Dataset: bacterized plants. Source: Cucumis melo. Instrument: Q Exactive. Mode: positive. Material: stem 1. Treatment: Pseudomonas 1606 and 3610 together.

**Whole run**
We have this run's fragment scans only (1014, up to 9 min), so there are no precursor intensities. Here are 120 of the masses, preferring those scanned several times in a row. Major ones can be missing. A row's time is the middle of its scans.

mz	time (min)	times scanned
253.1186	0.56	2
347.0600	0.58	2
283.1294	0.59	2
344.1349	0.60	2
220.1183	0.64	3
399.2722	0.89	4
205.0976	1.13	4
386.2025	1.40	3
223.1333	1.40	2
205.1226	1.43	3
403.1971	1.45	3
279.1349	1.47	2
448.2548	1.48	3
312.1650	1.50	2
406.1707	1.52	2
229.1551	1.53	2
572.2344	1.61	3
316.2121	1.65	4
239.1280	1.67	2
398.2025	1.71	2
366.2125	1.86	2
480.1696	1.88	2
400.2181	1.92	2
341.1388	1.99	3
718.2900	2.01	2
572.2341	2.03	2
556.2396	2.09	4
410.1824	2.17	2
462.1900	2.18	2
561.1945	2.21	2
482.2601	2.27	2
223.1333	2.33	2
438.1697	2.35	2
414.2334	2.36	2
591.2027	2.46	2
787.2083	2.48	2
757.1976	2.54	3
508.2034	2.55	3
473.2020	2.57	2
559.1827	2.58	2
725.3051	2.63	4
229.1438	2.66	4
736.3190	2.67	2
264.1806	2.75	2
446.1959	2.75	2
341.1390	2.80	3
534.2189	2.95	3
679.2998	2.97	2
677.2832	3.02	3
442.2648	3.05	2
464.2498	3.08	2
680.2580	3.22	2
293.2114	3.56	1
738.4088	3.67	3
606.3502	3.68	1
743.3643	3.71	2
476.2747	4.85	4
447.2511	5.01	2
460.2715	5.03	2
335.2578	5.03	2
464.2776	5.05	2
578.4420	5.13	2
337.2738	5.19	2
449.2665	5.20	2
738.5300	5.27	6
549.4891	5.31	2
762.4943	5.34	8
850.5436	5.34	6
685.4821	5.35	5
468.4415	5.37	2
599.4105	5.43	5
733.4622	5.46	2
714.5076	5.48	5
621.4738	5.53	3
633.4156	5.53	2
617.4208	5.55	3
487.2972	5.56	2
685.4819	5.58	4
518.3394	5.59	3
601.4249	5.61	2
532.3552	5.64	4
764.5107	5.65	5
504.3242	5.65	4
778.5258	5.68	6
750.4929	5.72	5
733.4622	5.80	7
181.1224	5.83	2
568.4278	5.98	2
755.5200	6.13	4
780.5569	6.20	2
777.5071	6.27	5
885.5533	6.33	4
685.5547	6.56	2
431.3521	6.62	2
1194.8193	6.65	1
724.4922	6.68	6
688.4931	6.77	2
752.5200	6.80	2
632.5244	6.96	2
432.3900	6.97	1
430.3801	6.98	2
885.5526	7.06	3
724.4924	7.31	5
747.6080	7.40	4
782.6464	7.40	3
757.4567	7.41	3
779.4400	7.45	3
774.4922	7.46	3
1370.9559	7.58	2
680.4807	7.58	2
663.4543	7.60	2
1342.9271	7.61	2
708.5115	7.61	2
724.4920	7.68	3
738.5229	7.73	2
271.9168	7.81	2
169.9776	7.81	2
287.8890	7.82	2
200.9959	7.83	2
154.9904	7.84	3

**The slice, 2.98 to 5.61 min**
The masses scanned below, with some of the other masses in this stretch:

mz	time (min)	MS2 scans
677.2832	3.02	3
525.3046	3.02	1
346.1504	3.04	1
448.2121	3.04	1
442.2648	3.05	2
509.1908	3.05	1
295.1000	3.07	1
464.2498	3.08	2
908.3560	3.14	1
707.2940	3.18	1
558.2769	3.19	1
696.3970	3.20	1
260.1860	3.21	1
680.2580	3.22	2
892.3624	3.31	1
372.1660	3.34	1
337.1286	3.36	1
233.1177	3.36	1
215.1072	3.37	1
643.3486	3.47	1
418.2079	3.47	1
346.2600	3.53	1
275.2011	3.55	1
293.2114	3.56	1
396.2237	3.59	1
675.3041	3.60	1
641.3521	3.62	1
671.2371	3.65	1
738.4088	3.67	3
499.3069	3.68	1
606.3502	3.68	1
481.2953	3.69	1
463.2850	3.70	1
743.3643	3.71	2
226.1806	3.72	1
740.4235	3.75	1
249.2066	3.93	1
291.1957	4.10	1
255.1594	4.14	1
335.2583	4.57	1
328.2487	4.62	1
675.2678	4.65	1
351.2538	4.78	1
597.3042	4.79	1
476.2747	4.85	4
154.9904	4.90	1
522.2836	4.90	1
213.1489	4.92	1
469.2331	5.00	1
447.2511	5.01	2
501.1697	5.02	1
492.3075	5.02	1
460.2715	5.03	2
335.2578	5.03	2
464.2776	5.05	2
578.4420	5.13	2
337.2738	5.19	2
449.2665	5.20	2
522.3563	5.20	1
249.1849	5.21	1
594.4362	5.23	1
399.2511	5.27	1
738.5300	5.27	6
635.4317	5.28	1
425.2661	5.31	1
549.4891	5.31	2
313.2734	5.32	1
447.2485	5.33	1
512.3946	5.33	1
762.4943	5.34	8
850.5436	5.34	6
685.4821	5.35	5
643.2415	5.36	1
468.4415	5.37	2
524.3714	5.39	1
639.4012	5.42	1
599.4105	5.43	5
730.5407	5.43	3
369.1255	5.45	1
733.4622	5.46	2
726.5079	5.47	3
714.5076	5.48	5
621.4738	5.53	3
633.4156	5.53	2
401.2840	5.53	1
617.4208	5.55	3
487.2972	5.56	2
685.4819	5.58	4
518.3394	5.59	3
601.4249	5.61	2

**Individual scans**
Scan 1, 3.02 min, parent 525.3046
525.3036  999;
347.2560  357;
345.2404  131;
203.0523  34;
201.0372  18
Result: Ion C26H46NaO9+, likely [M+Na]+ of C26H46O9; structure open. Confidence 0.97.
Fragment ions: 201.0372: C6H10NaO6+; 203.0523: C6H12NaO6+; 345.2404: C20H34NaO3+; 347.2560: C20H36NaO3+; 525.3036: C26H46NaO9+ (precursor)

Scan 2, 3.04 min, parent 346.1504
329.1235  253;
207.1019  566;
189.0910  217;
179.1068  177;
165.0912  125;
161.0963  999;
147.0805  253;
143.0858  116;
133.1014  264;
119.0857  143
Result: Ion C15H24NO8+, likely [M+NH4]+ of C15H20O8; structure open. Confidence 0.95.
Fragment ions: 119.0857: C9H11+; 133.1014: C10H13+; 143.0858: C11H11+; 147.0805: C10H11O+; 161.0963: C11H13O+; 165.0912: C10H13O2+; 179.1068: C11H15O2+; 189.0910: C12H13O2+; 207.1019: C12H15O3+; 329.1235: C15H21O8+ loss of NH3

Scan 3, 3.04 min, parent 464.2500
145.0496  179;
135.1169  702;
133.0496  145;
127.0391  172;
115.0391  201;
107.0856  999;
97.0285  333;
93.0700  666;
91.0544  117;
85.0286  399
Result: [M+NH4]+ of C21H34O10; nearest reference CC1(C)C2CC=C(COC3OC(COC4OCC(O)(CO)C4O)C(O)C(O)C3O)C1C2, or a close isomer. The isomer [(1S,5R)-6,6-Dimethylbicyclo[3.1.1]hept-2-en-2-yl]methyl 6-O-alpha-L-arabinopyranosyl-beta-D-glucopyranoside (CC1(C)C2CC=C(COC3OC(COC4OCC(O)C(O)C4O)C(O)C(O)C3O)C1C2) fits about as well. (Lipids and lipid-like molecules > Prenol lipids).
Fragment ions: 85.0286: C4H5O2+; 91.0544: C7H7+; 93.0700: C7H9+; 97.0285: C5H5O2+; 107.0856: C8H11+; 115.0391: C5H7O3+; 127.0391: C6H7O3+; 133.0496: C5H9O4+; 135.1169: C10H15+; 145.0496: C6H9O4+

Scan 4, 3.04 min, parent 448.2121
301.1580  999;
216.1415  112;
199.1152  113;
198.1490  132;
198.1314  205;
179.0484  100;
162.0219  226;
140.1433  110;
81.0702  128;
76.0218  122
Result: Ion C19H34N3O7S+, likely [M+H]+ of C19H33N3O7S; structure open. Confidence 0.94. Likely class: Carboxylic acids and derivatives.
Ranked candidates for C19H33N3O7S [M+H]+: CCCCCCC(CC=O)SCC(NC(=O)CCC(N)C(=O)O)C(=O)NCC(=O)O (0.42); CCCCCCCC(C=O)SCC(NC(=O)CCC(N)C(=O)O)C(=O)NCC(=O)O (in silico) (0.04); none of these (0.54)
Fragment ions: 76.0218: C2H6NS+; 81.0702: C6H9+; 140.1433: C9H18N+; 162.0219: C5H8NO3S+; 198.1314: C11H20NS+; 198.1490: C11H20NO2+; 199.1152: C11H19OS+; 216.1415: C11H22NOS+; 301.1580: C14H25N2O3S+

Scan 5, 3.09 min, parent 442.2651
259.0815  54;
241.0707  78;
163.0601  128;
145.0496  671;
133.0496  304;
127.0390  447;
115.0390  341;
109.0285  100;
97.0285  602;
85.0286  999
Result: [M+NH4]+, C19H36O10, CCCCCCCCOC1OC(COC2OCC(O)C(O)C2O)C(O)C(O)C1O, 2-octoxy-6-[[(2S,3R,4S,5R)-3,4,5-trihydroxyoxan-2-yl]oxymethyl]oxane-3,4,5-triol [level 2] No standard was run, so an isomer is possible. (Fatty Acyls).
Fragment ions: 85.0286: C4H5O2+; 97.0285: C5H5O2+; 109.0285: C6H5O2+; 115.0390: C5H7O3+; 127.0390: C6H7O3+; 133.0496: C5H9O4+; 145.0496: C6H9O4+; 163.0601: C6H11O5+; 241.0707: C11H13O6+

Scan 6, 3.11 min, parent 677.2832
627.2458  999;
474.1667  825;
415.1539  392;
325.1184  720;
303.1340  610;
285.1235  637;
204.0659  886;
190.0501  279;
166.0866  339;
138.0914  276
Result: Ion C35H41N4O10+, likely [M+H]+ of C35H40N4O10; structure open. Confidence 0.99. Likely class: Tetrapyrroles and derivatives.
Fragment ions: 138.0914: C8H12NO+; 166.0866: C9H12NO2+; 190.0501: C10H8NO3+; 204.0659: C11H10NO3+; 285.1235: C16H17N2O3+; 303.1340: C16H19N2O4+; 325.1184: C18H17N2O4+; 415.1539: C26H23O5+; 474.1667: C26H24N3O6+; 627.2458: C34H35N4O8+

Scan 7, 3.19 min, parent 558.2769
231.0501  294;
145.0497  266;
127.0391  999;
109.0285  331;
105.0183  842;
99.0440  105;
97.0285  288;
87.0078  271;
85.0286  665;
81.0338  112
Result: Ion C23H44NO14+, likely [M+NH4]+ of C23H40O14; structure open. Confidence 0.98.
Fragment ions: 81.0338: C5H5O+; 85.0286: C4H5O2+; 87.0078: C3H3O3+; 97.0285: C5H5O2+; 99.0440: C5H7O2+; 105.0183: C3H5O4+; 109.0285: C6H5O2+; 127.0391: C6H7O3+; 145.0497: C6H9O4+; 231.0501: C9H11O7+

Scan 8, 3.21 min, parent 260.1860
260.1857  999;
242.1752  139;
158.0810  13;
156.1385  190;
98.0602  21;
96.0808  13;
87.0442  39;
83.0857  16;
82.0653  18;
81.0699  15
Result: Composition C13H26NO4+; not identified further. Confidence 1.00.
Fragment ions: 81.0699: C6H9+; 82.0653: C5H8N+; 83.0857: C6H11+; 87.0442: C4H7O2+; 96.0808: C6H10N+; 98.0602: C5H8NO+; 156.1385: C9H18NO+; 158.0810: C7H12NO3+; 242.1752: C13H24NO3+ loss of H2O; 260.1857: C13H26NO4+ (precursor)

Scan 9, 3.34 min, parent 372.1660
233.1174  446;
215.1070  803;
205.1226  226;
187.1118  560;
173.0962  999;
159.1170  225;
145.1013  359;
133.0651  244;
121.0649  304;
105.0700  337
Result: Ion C17H26NO8+, likely [M+NH4]+ of C17H22O8; structure open. Confidence 0.97.
Fragment ions: 105.0700: C8H9+; 121.0649: C8H9O+; 133.0651: C9H9O+; 145.1013: C11H13+; 159.1170: C12H15+; 173.0962: C12H13O+; 187.1118: C13H15O+; 205.1226: C13H17O2+; 215.1070: C14H15O2+; 233.1174: C14H17O3+

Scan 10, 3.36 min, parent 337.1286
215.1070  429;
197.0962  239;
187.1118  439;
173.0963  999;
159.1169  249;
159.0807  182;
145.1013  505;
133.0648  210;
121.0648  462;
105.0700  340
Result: Appears at about the same time as scan 9, and together they fit one molecule, C17H22O8, as [M+NH4]+ there and [M+H-H2O]+ here. So this ion is probably C17H21O7+.
Fragment ions: 105.0700: C8H9+; 121.0648: C8H9O+; 133.0648: C9H9O+; 145.1013: C11H13+; 159.0807: C11H11O+; 159.1169: C12H15+; 173.0963: C12H13O+; 187.1118: C13H15O+; 197.0962: C14H13O+; 215.1070: C14H15O2+

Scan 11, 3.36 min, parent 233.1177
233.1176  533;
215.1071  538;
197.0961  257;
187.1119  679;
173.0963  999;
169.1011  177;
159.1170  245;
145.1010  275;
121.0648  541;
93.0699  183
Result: Composition C14H17O3+; not identified further. May be an in-source fragment. Confidence 1.00.
Fragment ions: 93.0699: C7H9+; 121.0648: C8H9O+; 145.1010: C11H13+ loss of C3H4O3; 159.1170: C12H15+ loss of C2H2O3; 169.1011: C13H13+ loss of CH2O2 + H2O; 173.0963: C12H13O+ loss of C2H4O2; 187.1119: C13H15O+ loss of CH2O2; 197.0961: C14H13O+ loss of 2 H2O; 215.1071: C14H15O2+ loss of H2O; 233.1176: C14H17O3+ (precursor)

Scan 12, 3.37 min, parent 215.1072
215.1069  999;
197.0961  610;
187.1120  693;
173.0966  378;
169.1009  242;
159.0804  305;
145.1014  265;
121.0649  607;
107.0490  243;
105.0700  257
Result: Composition C14H15O2+; not identified further. May be an in-source fragment. Confidence 1.00.
Fragment ions: 105.0700: C8H9+; 107.0490: C7H7O+; 121.0649: C8H9O+ loss of C6H6O; 145.1014: C11H13+ loss of C3H2O2; 159.0804: C11H11O+ loss of C3H4O; 169.1009: C13H13+ loss of CH2O2; 173.0966: C12H13O+ loss of C2H2O; 187.1120: C13H15O+ loss of CO; 197.0961: C14H13O+ loss of H2O; 215.1069: C14H15O2+ (precursor)

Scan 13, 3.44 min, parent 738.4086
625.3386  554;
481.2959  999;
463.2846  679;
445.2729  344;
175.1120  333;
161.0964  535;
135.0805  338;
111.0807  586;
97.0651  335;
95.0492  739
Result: [M+NH4]+ of C38H56O13. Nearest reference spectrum Cucurbitacin B 2-O-beta-D-glucoside, CC(=O)OC(C)(C)C=CC(=O)C(C)(O)C1C(O)CC2(C)C3CC=C4C(CC(OC5OC(CO)C(O)C(O)C5O)C(=O)C4(C)C)C3(C)C(=O)CC12C; the fit is partial, so an isomer is as likely. (Steroids and steroid derivatives).
Fragment ions: 95.0492: C6H7O+; 97.0651: C6H9O+; 111.0807: C7H11O+; 135.0805: C9H11O+; 161.0964: C11H13O+; 175.1120: C12H15O+; 481.2959: C30H41O5+

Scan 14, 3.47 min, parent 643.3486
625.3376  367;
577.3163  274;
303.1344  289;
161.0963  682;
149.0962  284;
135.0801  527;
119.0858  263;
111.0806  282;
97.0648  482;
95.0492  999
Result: Ion C36H51O10+, likely [M+H]+ of C36H50O10; structure open. Confidence 0.72. Likely class: Steroids and steroid derivatives.
Fragment ions: 95.0492: C6H7O+; 97.0648: C6H9O+; 111.0806: C7H11O+; 119.0858: C9H11+; 135.0801: C9H11O+; 149.0962: C10H13O+; 161.0963: C11H13O+; 577.3163: C35H45O7+; 625.3376: C36H49O9+ loss of H2O

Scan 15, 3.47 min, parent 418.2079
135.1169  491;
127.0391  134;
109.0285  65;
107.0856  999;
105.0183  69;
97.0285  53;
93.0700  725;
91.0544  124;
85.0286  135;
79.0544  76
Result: Ion C19H32NO9+, likely [M+NH4]+ of C19H28O9; structure open. Confidence 0.99. Likely class: Prenol lipids.
Fragment ions: 79.0544: C6H7+; 85.0286: C4H5O2+; 91.0544: C7H7+; 93.0700: C7H9+; 97.0285: C5H5O2+; 105.0183: C3H5O4+; 107.0856: C8H11+; 109.0285: C6H5O2+; 127.0391: C6H7O3+; 135.1169: C10H15+

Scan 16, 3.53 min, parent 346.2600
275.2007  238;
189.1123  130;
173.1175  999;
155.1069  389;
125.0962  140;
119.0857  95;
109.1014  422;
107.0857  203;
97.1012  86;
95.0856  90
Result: Ion C18H36NO5+, likely [M+NH4]+ of C18H32O5; structure open. Confidence 0.97. Likely class: Fatty Acyls.
Fragment ions: 95.0856: C7H11+; 97.1012: C7H13+; 107.0857: C8H11+; 109.1014: C8H13+; 119.0857: C9H11+; 125.0962: C8H13O+; 155.1069: C9H15O2+; 173.1175: C9H17O3+; 189.1123: C9H17O4+; 275.2007: C18H27O2+

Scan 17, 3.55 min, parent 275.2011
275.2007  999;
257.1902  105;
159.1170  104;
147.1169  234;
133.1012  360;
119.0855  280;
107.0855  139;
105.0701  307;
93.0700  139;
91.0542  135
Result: Composition C18H27O2+; not identified further. Confidence 1.00. Likely class: Fatty Acyls.
Fragment ions: 91.0542: C7H7+; 93.0700: C7H9+; 105.0701: C8H9+; 107.0855: C8H11+; 119.0855: C9H11+; 133.1012: C10H13+; 147.1169: C11H15+; 159.1170: C12H15+; 257.1902: C18H25O+ loss of H2O; 275.2007: C18H27O2+ (precursor)

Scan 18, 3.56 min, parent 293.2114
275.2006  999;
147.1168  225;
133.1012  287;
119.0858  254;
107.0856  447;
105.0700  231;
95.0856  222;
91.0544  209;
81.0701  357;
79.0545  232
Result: Elutes with scan 16, and the two masses fit one molecule, C18H32O5, as [M+NH4]+ there and [M+H-2H2O]+ here. The ion is then C18H29O3+.
Fragment ions: 79.0545: C6H7+; 81.0701: C6H9+; 91.0544: C7H7+; 95.0856: C7H11+; 105.0700: C8H9+; 107.0856: C8H11+; 119.0858: C9H11+; 133.1012: C10H13+; 147.1168: C11H15+; 275.2006: C18H27O2+ loss of H2O

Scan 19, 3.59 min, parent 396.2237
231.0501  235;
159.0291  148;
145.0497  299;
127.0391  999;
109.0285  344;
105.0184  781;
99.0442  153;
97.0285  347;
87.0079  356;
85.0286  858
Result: Ion C17H34NO9+, likely [M+NH4]+ of C17H30O9; structure open. Confidence 1.00. Likely class: Fatty Acyls.
Ranked candidates for C17H30O9 [M+NH4]+: CCCCCCCCOC1OC(COC(=O)CC(=O)O)C(O)C(O)C1O (in silico) (0.17); none of these (0.83)
Fragment ions: 85.0286: C4H5O2+; 87.0079: C3H3O3+; 97.0285: C5H5O2+; 99.0442: C5H7O2+; 105.0184: C3H5O4+; 109.0285: C6H5O2+; 127.0391: C6H7O3+; 145.0497: C6H9O4+; 159.0291: C6H7O5+

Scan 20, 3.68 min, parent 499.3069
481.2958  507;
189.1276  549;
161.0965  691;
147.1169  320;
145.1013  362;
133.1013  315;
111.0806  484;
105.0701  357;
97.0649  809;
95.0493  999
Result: Composition C30H43O6+; not identified further. Confidence 1.00. Likely class: Steroids and steroid derivatives.
Fragment ions: 95.0493: C6H7O+; 97.0649: C6H9O+; 105.0701: C8H9+; 111.0806: C7H11O+; 133.1013: C10H13+; 145.1013: C11H13+; 147.1169: C11H15+; 161.0965: C11H13O+; 189.1276: C13H17O+; 481.2958: C30H41O5+ loss of H2O

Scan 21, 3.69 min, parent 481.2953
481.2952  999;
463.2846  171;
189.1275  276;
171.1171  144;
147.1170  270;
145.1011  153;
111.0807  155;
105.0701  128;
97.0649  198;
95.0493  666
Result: Composition C30H41O5+; not identified further. Confidence 1.00. Likely class: Steroids and steroid derivatives.
Fragment ions: 95.0493: C6H7O+; 97.0649: C6H9O+; 105.0701: C8H9+; 111.0807: C7H11O+; 145.1011: C11H13+; 147.1170: C11H15+; 171.1171: C13H15+; 189.1275: C13H17O+; 463.2846: C30H39O4+ loss of H2O; 481.2952: C30H41O5+ (precursor)

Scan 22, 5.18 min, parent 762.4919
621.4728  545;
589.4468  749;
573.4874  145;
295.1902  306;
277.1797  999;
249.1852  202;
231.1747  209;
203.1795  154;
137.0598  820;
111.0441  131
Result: Neutral losses: C2H8NO4P to 621.4728. Fragments with one fitting formula: 111.0441 C6H7O2+. Formula: undetermined. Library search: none.

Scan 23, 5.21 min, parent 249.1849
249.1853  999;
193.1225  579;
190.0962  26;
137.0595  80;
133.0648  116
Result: [M+H]+ of C16H24O2; best candidate, uncertain: 3',5'-Bis(tert-butyl)-4'-hydroxyacetophenone, CC(=O)c1cc(C(C)(C)C)c(O)c(C(C)(C)C)c1. Confidence 0.59.
Ranked candidates for C16H24O2 [M+H]+: 3',5'-Bis(tert-butyl)-4'-hydroxyacetophenone, CC(=O)c1cc(C(C)(C)C)c(O)c(C(C)(C)C)c1 (0.59); 2,5-bis(3-methylbutyl)cyclohexa-2,5-diene-1,4-dione, CC(C)CCC1=CC(=O)C(CCC(C)C)=CC1=O (0.05); 1-(3,5-dibutyl-4-hydroxyphenyl)ethanone, CCCCc1cc(C(C)=O)cc(CCCC)c1O (0.03); none of these (0.33)
Fragment ions: 133.0648: C9H9O+; 137.0595: C8H9O2+; 193.1225: C12H17O2+ loss of C4H8; 249.1853: C16H25O2+ (precursor)

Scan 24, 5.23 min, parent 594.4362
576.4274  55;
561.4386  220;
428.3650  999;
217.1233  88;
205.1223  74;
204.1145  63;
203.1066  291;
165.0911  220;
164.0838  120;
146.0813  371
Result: Formula candidates: C34H60NO7+, score 0.89. If right, neutral C34H59NO7, [M+H]+. Under C34H60NO7+: fragments: 576.4274 C34H58NO6+, 217.1233 C14H17O2+, 205.1223 C13H17O2+, 203.1066 C13H15O2+, 165.0911 C10H13O2+, 146.0813 C6H12NO3+. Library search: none.

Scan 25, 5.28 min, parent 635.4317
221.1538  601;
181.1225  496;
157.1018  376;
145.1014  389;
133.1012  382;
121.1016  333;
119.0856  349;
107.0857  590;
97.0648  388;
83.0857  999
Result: Formula candidates: C40H59O6+, score 0.76. If right, neutral C40H58O6, [M+H]+. Under C40H59O6+: assigned product ions: 221.1538 C14H21O2+, 181.1225 C11H17O2+, 157.1018 C12H13+, 145.1014 C11H13+, 133.1012 C10H13+, 121.1016 C9H13+, 119.0856 C9H11+, 107.0857 C8H11+, 97.0648 C6H9O+, 83.0857 C6H11+. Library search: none.

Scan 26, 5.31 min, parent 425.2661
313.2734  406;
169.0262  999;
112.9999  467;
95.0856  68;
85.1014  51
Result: [M+H]+ of C20H41O7P; a weak lead is CCCCCCCCCCCCCCCC(=O)OCC(O)COP(=O)(O)OC or something close to it. Confidence 0.62. Likely class: Glycerophospholipids.
Fragment ions: 85.1014: C6H13+; 95.0856: C7H11+; 112.9999: CH6O4P+; 169.0262: C4H10O5P+; 313.2734: C19H37O3+

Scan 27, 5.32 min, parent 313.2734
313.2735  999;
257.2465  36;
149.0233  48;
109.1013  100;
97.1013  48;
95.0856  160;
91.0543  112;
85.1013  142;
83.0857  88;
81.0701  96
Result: Probably MG 16:0, C19H38O4, as [M+H-H2O]+. Confidence 0.85.
Fragment ions: 81.0701: C6H9+; 83.0857: C6H11+; 85.1013: C6H13+; 91.0543: C7H7+; 95.0856: C7H11+; 97.1013: C7H13+; 109.1013: C8H13+; 313.2735: C19H37O3+ (precursor)

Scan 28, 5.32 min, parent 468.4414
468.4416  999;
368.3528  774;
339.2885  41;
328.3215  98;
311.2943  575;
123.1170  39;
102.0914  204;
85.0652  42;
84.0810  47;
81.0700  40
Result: [M+H]+ of C29H57NO3; probably CCCCCCCCCCCCCCCCCC(=O)OCCN1C(C)(C)CC(O)CC1(C)C or a near isomer. Confidence 0.71. Likely class: Fatty Acyls.
Fragment ions: 81.0700: C6H9+; 84.0810: C5H10N+; 85.0652: C5H9O+; 102.0914: C5H12NO+; 123.1170: C9H15+; 311.2943: C20H39O2+; 328.3215: C20H42NO2+; 339.2885: C21H39O3+; 368.3528: C23H46NO2+; 468.4416: C29H58NO3+ (precursor)

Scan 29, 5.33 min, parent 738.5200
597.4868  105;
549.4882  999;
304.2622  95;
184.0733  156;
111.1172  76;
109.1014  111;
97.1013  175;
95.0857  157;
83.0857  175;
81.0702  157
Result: Fragments with one fitting formula: 111.1172 C8H15+, 109.1014 C8H13+, 97.1013 C7H13+, 95.0857 C7H11+, 83.0857 C6H11+, 81.0702 C6H9+. Formula: undetermined. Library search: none.

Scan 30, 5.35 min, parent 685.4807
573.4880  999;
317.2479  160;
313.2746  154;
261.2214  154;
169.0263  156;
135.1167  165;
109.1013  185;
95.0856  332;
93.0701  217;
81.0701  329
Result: [M+H]+ of C38H69O8P; a weak lead is CCC=CCC=CCC=CCCCCCCCC(=O)OC(COC(=O)CCCCCCCCCCCCCCC)COP(=O)(O)OC or something close to it. Confidence 0.56. Likely class: Glycerophospholipids.
Fragment ions: 81.0701: C6H9+; 93.0701: C7H9+; 95.0856: C7H11+; 109.1013: C8H13+; 135.1167: C10H15+; 169.0263: C4H10O5P+; 261.2214: C18H29O+; 313.2746: C19H37O3+; 317.2479: C21H33O2+; 573.4880: C37H65O4+

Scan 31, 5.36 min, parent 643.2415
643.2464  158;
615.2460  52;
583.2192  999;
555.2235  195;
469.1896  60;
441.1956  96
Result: Ion C34H35N4O9+, likely [M+H]+ of C34H34N4O9; structure open. Confidence 0.84.
Fragment ions: 441.1956: C31H25N2O+; 469.1896: C32H25N2O2+; 555.2235: C31H31N4O6+ loss of C3H4O3; 583.2192: C32H31N4O7+ loss of C2H4O2; 615.2460: C33H35N4O8+ loss of CO; 643.2464: C34H35N4O9+ (precursor)

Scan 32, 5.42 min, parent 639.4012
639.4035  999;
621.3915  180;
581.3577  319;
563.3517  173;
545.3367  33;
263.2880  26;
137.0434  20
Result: Tentative composition C40H56NaO5+. Another ion of the same compound would help confirm this.

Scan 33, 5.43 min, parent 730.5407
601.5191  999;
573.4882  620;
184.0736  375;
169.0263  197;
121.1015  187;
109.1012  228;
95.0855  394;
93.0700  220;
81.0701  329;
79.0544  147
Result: Ion C40H77NO8P+, likely [M+H]+ of C40H76NO8P; structure open. Confidence 0.90. Likely class: Glycerophospholipids.
Ranked candidates for C40H73O8P [M+NH4]+: CCC=CCC=CCC=CCCCCCCCC(=O)OC(COC(=O)CCCCCCCCCCCCCCCCC)COP(=O)(O)OC (0.19); none of these (0.81)
Fragment ions: 79.0544: C6H7+; 81.0701: C6H9+; 93.0700: C7H9+; 95.0855: C7H11+; 109.1012: C8H13+; 121.1015: C9H13+; 169.0263: C4H10O5P+; 184.0736: C5H15NO4P+; 573.4882: C37H65O4+; 601.5191: C39H69O4+

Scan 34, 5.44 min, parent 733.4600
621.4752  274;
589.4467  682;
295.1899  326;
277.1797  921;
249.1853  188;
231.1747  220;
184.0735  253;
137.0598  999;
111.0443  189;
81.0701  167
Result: Fragments with one fitting formula: 111.0443 C6H7O2+, 81.0701 C6H9+. Formula: undetermined. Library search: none.

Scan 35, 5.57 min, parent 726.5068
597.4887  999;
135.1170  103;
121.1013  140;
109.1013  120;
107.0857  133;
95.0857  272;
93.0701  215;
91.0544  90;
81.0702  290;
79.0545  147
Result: [M+NH4]+ of C40H69O8P; a weak lead is CCC=CCC=CCC=CCCCCCCCC(=O)OC(COC(=O)CCCCCCCC=CCC=CCCCCC)COP(=O)(O)OC or something close to it. Confidence 0.66. Likely class: Glycerophospholipids.
Fragment ions: 79.0545: C6H7+; 81.0702: C6H9+; 91.0544: C7H7+; 93.0701: C7H9+; 95.0857: C7H11+; 107.0857: C8H11+; 109.1013: C8H13+; 121.1013: C9H13+; 135.1170: C10H15+; 597.4887: C39H65O4+

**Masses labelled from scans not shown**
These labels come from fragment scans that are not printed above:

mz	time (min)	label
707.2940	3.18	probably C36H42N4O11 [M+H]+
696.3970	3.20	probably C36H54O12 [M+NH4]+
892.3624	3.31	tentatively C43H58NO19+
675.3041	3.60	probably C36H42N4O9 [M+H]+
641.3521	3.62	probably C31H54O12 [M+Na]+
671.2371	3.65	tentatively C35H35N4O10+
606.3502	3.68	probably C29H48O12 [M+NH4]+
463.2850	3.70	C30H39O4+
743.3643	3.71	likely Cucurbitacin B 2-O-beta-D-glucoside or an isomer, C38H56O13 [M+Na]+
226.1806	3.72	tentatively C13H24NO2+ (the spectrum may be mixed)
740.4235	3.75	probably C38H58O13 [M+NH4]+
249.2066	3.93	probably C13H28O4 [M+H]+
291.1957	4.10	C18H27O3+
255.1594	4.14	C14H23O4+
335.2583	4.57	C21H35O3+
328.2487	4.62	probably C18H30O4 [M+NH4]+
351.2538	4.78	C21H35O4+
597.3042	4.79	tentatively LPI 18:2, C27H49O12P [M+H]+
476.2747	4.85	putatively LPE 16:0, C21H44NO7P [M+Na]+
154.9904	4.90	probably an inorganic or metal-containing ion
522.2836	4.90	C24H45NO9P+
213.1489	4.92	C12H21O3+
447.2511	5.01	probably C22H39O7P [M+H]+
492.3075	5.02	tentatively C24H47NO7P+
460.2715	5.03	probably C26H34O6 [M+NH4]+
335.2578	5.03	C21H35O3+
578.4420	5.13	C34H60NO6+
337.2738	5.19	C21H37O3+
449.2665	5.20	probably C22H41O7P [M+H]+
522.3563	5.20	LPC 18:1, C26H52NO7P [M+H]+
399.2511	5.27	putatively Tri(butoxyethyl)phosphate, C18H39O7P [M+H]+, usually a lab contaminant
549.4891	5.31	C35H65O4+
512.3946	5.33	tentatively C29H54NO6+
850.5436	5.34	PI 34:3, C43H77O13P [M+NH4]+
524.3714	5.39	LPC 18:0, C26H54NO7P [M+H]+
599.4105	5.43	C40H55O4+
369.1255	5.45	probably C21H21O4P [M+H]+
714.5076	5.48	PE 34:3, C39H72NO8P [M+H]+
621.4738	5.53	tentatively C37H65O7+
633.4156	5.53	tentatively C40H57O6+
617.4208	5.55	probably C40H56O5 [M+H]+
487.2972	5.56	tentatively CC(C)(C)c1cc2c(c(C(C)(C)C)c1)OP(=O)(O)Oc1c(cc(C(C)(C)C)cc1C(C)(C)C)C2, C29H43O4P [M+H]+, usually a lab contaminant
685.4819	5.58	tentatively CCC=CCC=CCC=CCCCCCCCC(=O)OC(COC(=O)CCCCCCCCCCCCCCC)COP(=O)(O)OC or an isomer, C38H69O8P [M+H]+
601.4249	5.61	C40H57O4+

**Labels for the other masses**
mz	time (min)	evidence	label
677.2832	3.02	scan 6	probably C35H40N4O10 [M+H]+
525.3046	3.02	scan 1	probably C26H46O9 [M+Na]+
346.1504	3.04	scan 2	probably C15H20O8 [M+NH4]+
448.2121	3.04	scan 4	probably C19H33N3O7S [M+H]+
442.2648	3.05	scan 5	putatively 2-octoxy-6-[[(2S,3R,4S,5R)-3,4,5-trihydroxyoxan-2-yl]oxymethyl]oxane-3,4,5-triol or an isomer, C19H36O10 [M+NH4]+
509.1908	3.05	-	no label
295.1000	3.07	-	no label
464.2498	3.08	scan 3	tentatively CC1(C)C2CC=C(COC3OC(COC4OCC(O)(CO)C4O)C(O)C(O)C3O)C1C2 or an isomer, C21H34O10 [M+NH4]+
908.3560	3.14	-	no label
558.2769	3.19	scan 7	probably C23H40O14 [M+NH4]+
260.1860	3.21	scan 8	C13H26NO4+
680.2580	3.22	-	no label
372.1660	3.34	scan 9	probably C17H22O8 [M+NH4]+
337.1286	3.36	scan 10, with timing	probably [M+H-H2O]+ of the molecule that gives 372.1660 (C17H22O8)
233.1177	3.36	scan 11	C14H17O3+
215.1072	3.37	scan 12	C14H15O2+
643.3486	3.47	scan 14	probably C36H50O10 [M+H]+
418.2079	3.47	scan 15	probably C19H28O9 [M+NH4]+
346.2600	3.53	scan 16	probably C18H32O5 [M+NH4]+
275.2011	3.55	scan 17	C18H27O2+
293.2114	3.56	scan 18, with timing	probably [M+H-2H2O]+ of the molecule that gives 346.2600 (C18H32O5)
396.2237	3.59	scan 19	probably C17H30O9 [M+NH4]+
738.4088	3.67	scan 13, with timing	probably [M+NH4]+ of the molecule that gives 743.3643 (likely Cucurbitacin B 2-O-beta-D-glucoside or an isomer)
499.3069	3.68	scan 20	C30H43O6+
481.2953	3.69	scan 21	C30H41O5+
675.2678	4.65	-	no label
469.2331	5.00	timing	probably [M+Na]+ of the molecule that gives 447.2511 (C22H39O7P)
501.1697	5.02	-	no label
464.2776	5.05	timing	probably [M+NH4]+ of the molecule that gives 447.2511 (C22H39O7P)
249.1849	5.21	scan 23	tentatively 3',5'-Bis(tert-butyl)-4'-hydroxyacetophenone, C16H24O2 [M+H]+, usually a lab contaminant
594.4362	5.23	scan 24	no label
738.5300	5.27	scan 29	no label
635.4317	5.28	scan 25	no label
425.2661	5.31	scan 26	tentatively CCCCCCCCCCCCCCCC(=O)OCC(O)COP(=O)(O)OC or an isomer, C20H41O7P [M+H]+
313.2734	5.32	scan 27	likely MG 16:0, C19H38O4 [M+H-H2O]+
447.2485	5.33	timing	probably [M+Na]+ of the molecule that gives 425.2661 (tentatively CCCCCCCCCCCCCCCC(=O)OCC(O)COP(=O)(O)OC or an isomer)
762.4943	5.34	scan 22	no label
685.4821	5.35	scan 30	tentatively CCC=CCC=CCC=CCCCCCCCC(=O)OC(COC(=O)CCCCCCCCCCCCCCC)COP(=O)(O)OC or an isomer, C38H69O8P [M+H]+
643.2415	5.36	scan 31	probably C34H34N4O9 [M+H]+
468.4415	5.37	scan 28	likely CCCCCCCCCCCCCCCCCC(=O)OCCN1C(C)(C)CC(O)CC1(C)C or an isomer, C29H57NO3 [M+H]+, usually a lab contaminant
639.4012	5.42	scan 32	tentatively C40H56NaO5+
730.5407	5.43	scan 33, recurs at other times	probably C40H76NO8P [M+H]+ (perhaps background, or a peak's tail)
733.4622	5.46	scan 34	no label
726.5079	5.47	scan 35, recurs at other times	tentatively CCC=CCC=CCC=CCCCCCCCC(=O)OC(COC(=O)CCCCCCCC=CCC=CCCCCC)COP(=O)(O)OC or an isomer, C40H69O8P [M+NH4]+ (perhaps background, or a peak's tail)
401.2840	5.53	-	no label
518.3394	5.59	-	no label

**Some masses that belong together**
- At 3.34 min, 2 masses probably come from one molecule, C17H22O8: 372.1660 [M+NH4]+ and 337.1286 [M+H-H2O]+.
- At 3.53 min, 2 masses probably come from one molecule, C18H32O5: 346.2600 [M+NH4]+ and 293.2114 [M+H-2H2O]+.
- At 3.71 min, 2 masses probably come from one molecule, likely Cucurbitacin B 2-O-beta-D-glucoside or an isomer (C38H56O13): 743.3643 [M+Na]+ and 738.4088 [M+NH4]+.
- At 5.01 min, 3 masses probably come from one molecule, C22H39O7P: 447.2511 [M+H]+, 469.2331 [M+Na]+ and 464.2776 [M+NH4]+.
- At 5.31 min, 2 masses probably come from one molecule, tentatively CCCCCCCCCCCCCCCC(=O)OCC(O)COP(=O)(O)OC or an isomer (C20H41O7P): 425.2661 [M+H]+ and 447.2485 [M+Na]+.